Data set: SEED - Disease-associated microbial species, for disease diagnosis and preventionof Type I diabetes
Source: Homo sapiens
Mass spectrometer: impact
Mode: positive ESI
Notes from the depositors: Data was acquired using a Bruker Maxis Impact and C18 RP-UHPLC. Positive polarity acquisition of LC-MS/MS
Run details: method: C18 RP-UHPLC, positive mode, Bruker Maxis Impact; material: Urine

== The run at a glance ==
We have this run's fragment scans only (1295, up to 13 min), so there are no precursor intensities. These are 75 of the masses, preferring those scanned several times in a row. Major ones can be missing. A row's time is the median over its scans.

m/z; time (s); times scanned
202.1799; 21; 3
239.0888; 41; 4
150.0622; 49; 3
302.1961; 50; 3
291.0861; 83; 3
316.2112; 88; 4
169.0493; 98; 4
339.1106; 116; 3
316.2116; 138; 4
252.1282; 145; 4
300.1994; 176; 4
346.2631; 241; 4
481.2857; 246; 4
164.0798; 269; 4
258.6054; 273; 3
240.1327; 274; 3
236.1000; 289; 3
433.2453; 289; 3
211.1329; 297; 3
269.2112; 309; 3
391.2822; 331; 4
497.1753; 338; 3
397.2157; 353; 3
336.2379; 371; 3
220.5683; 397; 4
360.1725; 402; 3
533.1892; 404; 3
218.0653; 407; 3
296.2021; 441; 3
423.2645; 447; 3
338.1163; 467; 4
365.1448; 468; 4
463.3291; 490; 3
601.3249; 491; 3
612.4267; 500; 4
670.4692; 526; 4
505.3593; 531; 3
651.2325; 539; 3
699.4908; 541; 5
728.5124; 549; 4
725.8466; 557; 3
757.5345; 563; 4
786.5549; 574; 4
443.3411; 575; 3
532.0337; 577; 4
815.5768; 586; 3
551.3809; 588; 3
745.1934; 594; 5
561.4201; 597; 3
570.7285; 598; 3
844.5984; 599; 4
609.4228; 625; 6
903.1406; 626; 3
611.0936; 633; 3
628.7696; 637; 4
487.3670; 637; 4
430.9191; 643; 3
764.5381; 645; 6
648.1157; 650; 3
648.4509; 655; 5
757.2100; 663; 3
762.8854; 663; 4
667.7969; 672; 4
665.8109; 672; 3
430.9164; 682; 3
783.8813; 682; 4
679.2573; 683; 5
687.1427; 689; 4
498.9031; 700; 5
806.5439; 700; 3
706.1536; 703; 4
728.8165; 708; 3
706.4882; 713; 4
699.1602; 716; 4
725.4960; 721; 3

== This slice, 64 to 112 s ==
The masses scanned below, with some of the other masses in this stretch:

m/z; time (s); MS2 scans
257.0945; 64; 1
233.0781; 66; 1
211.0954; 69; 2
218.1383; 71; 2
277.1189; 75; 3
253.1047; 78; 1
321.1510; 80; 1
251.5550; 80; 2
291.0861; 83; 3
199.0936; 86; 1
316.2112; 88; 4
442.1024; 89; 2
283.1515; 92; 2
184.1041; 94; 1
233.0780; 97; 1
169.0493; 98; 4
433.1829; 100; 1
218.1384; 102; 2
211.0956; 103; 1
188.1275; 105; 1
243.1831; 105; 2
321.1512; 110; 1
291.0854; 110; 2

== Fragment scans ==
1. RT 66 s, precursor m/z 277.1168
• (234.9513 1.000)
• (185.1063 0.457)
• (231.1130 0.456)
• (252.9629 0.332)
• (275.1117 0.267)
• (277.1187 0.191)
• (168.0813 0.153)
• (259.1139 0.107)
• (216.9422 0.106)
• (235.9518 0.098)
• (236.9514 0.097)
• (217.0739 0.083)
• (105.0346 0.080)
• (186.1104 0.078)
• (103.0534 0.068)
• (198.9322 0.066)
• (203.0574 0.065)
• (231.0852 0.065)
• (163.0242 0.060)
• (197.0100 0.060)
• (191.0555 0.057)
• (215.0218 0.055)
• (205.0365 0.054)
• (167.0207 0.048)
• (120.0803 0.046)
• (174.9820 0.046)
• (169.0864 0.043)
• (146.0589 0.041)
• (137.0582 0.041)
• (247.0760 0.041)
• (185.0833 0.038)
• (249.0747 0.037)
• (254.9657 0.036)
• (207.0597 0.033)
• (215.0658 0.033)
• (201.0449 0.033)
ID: Losses from the precursor: CH2O2 to 231.1130. Ion formula probably C14H17N2O4+. This scan alone may not settle the call. Some main peaks are unassigned, so the spectrum may be mixed.

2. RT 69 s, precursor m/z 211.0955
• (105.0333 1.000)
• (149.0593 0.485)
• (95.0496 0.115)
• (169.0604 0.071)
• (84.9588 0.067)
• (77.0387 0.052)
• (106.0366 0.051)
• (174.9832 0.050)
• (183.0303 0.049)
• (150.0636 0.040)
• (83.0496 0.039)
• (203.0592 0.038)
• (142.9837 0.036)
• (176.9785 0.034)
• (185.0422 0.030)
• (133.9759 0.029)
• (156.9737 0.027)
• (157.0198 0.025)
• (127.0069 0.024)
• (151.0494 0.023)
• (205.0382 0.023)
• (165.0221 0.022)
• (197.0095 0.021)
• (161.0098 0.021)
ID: [M+H]+ of C11H14O4; best candidate, uncertain: 2-(2-Hydroxyethoxy)ethyl benzoate, O=C(OCCOCCO)c1ccccc1. Likely class: Benzene and substituted derivatives. This scan alone may not settle the call.
Possible structures for C11H14O4 [M+H]+ (probability):
  68% 2-(2-Hydroxyethoxy)ethyl benzoate, O=C(OCCOCCO)c1ccccc1
  32% other

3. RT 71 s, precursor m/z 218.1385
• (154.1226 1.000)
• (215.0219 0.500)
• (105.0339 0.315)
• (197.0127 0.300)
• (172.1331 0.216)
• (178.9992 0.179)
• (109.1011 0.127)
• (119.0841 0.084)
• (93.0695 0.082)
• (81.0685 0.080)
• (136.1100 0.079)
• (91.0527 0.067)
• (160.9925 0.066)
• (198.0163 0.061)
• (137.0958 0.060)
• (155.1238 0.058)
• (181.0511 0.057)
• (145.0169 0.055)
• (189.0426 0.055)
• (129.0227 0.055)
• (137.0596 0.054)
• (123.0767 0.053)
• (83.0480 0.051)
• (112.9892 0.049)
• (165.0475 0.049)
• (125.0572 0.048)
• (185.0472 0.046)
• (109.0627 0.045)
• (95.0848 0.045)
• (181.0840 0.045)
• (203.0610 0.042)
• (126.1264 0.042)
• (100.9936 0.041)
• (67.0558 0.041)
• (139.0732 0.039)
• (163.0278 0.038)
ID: Ion formula C10H20NO4+; adduct and structure open.

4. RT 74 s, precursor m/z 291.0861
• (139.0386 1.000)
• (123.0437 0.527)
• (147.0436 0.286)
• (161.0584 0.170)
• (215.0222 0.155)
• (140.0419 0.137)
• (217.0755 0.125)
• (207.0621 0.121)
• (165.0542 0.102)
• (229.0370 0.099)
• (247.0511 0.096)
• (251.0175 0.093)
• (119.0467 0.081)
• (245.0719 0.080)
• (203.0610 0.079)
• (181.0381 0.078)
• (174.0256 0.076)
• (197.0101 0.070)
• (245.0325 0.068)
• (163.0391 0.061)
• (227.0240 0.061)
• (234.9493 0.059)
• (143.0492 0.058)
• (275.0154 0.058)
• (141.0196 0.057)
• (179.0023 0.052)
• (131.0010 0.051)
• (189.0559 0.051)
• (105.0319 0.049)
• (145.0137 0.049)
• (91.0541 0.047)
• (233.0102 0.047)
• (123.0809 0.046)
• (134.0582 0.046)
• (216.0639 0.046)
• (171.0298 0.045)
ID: Tentatively epicatechin, Oc1cc(O)c2c(c1)OC(c1ccc(O)c(O)c1)C(O)C2 or a related isomer (C15H14O6, [M+H]+). Likely class: Flavonoids.
Possible structures for C15H14O6 [M+H]+ (probability):
  36% epicatechin, Oc1cc(O)c2c(c1)OC(c1ccc(O)c(O)c1)C(O)C2
  5% 3`,4,4`,5,7-Pentahydroxyflavan, Oc1cc(O)c2c(c1)OC(c1ccc(O)c(O)c1)CC2O
  59% other

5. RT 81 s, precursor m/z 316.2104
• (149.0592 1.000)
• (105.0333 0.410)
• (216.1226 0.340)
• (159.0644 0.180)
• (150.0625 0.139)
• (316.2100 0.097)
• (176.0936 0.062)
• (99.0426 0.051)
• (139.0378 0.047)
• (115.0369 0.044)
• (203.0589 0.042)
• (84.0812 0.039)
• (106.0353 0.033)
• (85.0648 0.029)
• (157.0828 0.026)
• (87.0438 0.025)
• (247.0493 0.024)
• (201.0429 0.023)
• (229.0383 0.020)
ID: Tentatively COC(=O)CCC(=O)OCCN1C(C)(C)CC(O)CC1(C)C or a related isomer (C16H29NO5, [M+H]+).
Possible structures for C16H29NO5 [M+H]+ (probability):
  41% COC(=O)CCC(=O)OCCN1C(C)(C)CC(O)CC1(C)C
  7% C=C(CC(=O)OC)OOCCN1C(C)(C)CC(O)CC1(C)C
  5% COC(=O)CCC(=O)OCCN1C(C)(C)CCC(O)C1(C)C
  47% other

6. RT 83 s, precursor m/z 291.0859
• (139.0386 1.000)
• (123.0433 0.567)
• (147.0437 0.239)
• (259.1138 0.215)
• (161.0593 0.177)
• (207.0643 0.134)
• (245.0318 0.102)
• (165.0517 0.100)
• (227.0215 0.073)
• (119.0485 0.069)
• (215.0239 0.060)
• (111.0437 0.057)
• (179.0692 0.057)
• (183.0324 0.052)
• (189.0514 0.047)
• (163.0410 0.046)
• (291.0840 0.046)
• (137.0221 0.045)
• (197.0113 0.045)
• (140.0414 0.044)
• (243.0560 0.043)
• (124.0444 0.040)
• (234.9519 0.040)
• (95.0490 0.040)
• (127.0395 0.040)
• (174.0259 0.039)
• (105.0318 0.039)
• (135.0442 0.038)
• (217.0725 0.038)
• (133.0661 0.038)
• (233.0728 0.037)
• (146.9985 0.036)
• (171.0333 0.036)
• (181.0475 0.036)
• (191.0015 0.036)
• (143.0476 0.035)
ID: Fragment formulas: 207.0643 C11H11O4+, 161.0593 C10H9O2+, 147.0437 C9H7O2+, 139.0386 C7H7O3+, 123.0433 C7H7O2+, 119.0485 C8H7O+. C15H14O6, [M+H]+: epicatechin or an isomer (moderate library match). Oc1cc(O)c2c(c1)OC(c1ccc(O)c(O)c1)C(O)C2 Ambiguous: 3`,4,4`,5,7-Pentahydroxyflavan (Oc1cc(O)c2c(c1)OC(c1ccc(O)c(O)c1)CC2O) fits too. Class: Phenylpropanoids and polyketides / Flavonoids.

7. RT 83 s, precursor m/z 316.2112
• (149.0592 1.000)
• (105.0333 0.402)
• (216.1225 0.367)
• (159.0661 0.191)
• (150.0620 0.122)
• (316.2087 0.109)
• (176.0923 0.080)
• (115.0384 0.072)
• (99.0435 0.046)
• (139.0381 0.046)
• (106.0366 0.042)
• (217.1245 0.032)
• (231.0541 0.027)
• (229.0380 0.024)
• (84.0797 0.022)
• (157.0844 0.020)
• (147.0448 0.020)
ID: Tentatively COC(=O)CCC(=O)OCCN1C(C)(C)CC(O)CC1(C)C or a related isomer (C16H29NO5, [M+H]+).
Possible structures for C16H29NO5 [M+H]+ (probability):
  41% COC(=O)CCC(=O)OCCN1C(C)(C)CC(O)CC1(C)C
  7% C=C(CC(=O)OC)OOCCN1C(C)(C)CC(O)CC1(C)C
  5% COC(=O)CCC(=O)OCCN1C(C)(C)CCC(O)C1(C)C
  47% other

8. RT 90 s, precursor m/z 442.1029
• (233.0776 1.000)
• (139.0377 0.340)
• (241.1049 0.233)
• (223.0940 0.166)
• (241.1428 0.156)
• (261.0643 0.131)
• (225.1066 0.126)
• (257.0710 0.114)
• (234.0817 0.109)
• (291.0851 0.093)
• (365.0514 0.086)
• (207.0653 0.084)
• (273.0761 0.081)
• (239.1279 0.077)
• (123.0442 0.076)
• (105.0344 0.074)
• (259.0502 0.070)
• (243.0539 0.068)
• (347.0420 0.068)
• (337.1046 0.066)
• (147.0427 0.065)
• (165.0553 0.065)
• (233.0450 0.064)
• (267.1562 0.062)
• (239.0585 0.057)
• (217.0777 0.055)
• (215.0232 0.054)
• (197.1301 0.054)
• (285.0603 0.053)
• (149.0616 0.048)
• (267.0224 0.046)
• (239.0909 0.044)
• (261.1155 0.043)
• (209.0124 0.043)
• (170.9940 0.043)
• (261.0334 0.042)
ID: Unknown.

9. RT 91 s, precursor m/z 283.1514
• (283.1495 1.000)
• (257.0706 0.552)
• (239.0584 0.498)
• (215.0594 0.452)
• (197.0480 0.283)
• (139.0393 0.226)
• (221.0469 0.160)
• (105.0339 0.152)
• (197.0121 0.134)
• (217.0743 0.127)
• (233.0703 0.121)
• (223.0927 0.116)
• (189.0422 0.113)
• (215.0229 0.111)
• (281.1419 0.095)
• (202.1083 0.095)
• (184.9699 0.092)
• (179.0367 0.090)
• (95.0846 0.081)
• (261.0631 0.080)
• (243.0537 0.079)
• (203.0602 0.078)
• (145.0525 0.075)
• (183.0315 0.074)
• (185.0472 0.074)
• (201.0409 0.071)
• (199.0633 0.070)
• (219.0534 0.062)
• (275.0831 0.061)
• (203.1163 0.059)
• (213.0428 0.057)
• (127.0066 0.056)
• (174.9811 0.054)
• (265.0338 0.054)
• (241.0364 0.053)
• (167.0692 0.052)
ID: Fragments: 139.0393 C7H7O3+, 105.0339 C7H5O+. Ion formula probably C13H24NaO5+. Some main peaks are unassigned, so the spectrum may be mixed.

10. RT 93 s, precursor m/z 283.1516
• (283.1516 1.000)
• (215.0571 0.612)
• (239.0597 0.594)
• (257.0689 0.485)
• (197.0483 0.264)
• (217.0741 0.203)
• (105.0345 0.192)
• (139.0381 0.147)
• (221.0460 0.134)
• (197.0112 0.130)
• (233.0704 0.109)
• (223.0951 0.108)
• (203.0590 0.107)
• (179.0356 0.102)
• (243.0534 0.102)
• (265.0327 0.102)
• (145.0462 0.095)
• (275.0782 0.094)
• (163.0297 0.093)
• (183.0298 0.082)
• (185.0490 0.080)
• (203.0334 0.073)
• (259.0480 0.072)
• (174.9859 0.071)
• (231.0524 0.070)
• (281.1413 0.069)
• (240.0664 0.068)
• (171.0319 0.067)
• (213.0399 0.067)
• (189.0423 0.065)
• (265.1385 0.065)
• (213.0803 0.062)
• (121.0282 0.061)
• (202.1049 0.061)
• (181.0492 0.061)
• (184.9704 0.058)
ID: Fragment formulas: 265.1385 C13H22NaO4+, 223.0951 C10H16NaO4+, 145.0462 C4H10NaO4+, 105.0345 C7H5O+. Ion formula probably C13H24NaO5+. Some main peaks are unassigned, so the spectrum may be mixed.

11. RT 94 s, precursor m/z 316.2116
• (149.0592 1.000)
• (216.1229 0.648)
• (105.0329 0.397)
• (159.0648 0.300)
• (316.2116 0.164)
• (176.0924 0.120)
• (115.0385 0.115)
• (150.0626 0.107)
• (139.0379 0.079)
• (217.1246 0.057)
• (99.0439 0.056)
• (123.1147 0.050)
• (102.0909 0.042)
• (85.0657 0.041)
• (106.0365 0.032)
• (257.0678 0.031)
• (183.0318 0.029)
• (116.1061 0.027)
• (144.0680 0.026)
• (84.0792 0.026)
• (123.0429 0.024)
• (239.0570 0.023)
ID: Peaks explained: 216.1229 C10H18NO4+, 149.0592 C9H9O2+. Tentatively COC(=O)CCC(=O)OCCN1C(C)(C)CC(O)CC1(C)C or a related isomer (C16H29NO5, [M+H]+).
Possible structures for C16H29NO5 [M+H]+ (probability):
  41% COC(=O)CCC(=O)OCCN1C(C)(C)CC(O)CC1(C)C
  7% C=C(CC(=O)OC)OOCCN1C(C)(C)CC(O)CC1(C)C
  5% COC(=O)CCC(=O)OCCN1C(C)(C)CCC(O)C1(C)C
  47% other

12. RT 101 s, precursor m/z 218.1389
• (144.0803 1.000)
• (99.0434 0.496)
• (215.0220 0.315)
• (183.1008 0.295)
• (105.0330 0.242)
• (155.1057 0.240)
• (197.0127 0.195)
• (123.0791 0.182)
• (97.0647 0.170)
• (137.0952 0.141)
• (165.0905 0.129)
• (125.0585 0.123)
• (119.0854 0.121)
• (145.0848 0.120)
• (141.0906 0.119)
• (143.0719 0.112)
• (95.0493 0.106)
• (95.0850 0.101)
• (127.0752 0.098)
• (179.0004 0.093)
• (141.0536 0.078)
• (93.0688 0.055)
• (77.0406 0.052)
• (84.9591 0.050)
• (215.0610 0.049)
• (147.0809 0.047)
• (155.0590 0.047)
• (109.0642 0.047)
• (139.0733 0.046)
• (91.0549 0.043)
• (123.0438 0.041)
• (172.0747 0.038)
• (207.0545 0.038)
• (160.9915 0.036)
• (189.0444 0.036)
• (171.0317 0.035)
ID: Losses from the precursor: H2O + NH3 to 183.1008. Peaks explained: 183.1008 C10H15O3+, 99.0434 C5H7O2+. Likely formula C10H16O4 ([M+NH4]+, ion C10H20NO4+).
Possible structures for C10H16O4 [M+NH4]+ (probability):
  32% 6,9-dioxo-decanoic acid, CC(=O)CCC(=O)CCCCC(=O)O
  3% 4-acetyl-4-hydroxyoctane-2,7-dione, CC(=O)CCC(O)(CC(C)=O)C(C)=O
  65% other

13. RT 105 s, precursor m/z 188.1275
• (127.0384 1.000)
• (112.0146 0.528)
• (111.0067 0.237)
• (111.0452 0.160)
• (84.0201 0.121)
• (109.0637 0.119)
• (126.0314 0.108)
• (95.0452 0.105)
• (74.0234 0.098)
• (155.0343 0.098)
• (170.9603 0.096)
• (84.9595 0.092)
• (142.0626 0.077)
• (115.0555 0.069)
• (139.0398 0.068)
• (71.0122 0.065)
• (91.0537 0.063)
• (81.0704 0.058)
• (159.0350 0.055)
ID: By mass alone: 74.0234 C2H4NO2+, 71.0122 C3H3O2+.

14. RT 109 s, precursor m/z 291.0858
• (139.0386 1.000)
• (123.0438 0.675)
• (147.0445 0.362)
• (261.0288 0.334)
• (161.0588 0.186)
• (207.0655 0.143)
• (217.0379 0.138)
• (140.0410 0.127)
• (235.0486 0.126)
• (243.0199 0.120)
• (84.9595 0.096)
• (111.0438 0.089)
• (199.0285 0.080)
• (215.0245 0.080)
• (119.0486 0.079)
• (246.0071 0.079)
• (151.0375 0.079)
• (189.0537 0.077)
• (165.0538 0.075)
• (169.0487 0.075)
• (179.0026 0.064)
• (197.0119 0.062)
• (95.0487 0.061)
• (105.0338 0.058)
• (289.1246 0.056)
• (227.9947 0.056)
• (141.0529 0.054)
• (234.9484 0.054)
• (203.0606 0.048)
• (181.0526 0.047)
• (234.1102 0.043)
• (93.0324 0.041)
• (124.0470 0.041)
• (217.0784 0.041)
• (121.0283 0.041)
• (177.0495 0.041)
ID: Formula C15H14O6, ion [M+H]+. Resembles epicatechin (Oc1cc(O)c2c(c1)OC(c1ccc(O)c(O)c1)C(O)C2) but not peak for peak; possibly an isomer. The isomer 3`,4,4`,5,7-Pentahydroxyflavan (Oc1cc(O)c2c(c1)OC(c1ccc(O)c(O)c1)CC2O) fits about as well. (Phenylpropanoids and polyketides / Flavonoids)

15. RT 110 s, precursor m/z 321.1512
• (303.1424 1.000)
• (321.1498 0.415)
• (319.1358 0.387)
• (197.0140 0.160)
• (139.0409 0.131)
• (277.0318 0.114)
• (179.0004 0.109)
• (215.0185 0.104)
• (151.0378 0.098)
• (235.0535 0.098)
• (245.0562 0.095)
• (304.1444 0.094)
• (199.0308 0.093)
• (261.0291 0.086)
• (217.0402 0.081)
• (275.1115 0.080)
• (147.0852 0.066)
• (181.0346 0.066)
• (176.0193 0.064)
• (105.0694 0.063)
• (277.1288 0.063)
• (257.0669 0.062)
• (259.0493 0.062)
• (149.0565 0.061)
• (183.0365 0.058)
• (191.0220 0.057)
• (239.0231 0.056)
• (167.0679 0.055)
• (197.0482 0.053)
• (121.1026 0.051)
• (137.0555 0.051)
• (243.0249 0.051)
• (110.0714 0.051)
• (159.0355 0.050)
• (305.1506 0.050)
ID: Losses from the precursor: H2O to 303.1424. By mass alone: 121.1026 C9H13+.

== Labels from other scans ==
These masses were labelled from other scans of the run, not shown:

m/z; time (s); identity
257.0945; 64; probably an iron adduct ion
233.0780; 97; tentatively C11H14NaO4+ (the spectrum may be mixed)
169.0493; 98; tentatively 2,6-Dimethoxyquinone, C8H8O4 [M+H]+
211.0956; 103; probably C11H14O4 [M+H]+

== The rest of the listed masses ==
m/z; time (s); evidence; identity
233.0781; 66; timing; probably [M+Na]+ of the molecule that gives 211.0954 (tentatively 2-(2-Hydroxyethoxy)ethyl benzoate), usually a lab contaminant
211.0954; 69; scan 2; tentatively 2-(2-Hydroxyethoxy)ethyl benzoate, C11H14O4 [M+H]+, usually a lab contaminant
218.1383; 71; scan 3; C10H20NO4+
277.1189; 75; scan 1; tentatively C14H17N2O4+ (the spectrum may be mixed)
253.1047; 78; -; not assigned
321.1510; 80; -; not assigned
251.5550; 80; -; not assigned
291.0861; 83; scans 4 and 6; tentatively epicatechin or an isomer, C15H14O6 [M+H]+
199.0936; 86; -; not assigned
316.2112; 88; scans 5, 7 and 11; tentatively COC(=O)CCC(=O)OCCN1C(C)(C)CC(O)CC1(C)C or an isomer, C16H29NO5 [M+H]+, usually a lab contaminant
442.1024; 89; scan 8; not assigned
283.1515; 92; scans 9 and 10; tentatively C13H24NaO5+ (the spectrum may be mixed)
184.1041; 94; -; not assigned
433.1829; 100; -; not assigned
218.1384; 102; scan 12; probably C10H16O4 [M+NH4]+
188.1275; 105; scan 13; not assigned
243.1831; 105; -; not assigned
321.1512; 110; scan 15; not assigned
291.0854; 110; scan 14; tentatively epicatechin or an isomer, C15H14O6 [M+H]+

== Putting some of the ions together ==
- At 69 s, 2 masses probably come from one molecule, tentatively 2-(2-Hydroxyethoxy)ethyl benzoate (C11H14O4), usually a lab contaminant: 211.0954 [M+H]+ and 233.0781 [M+Na]+.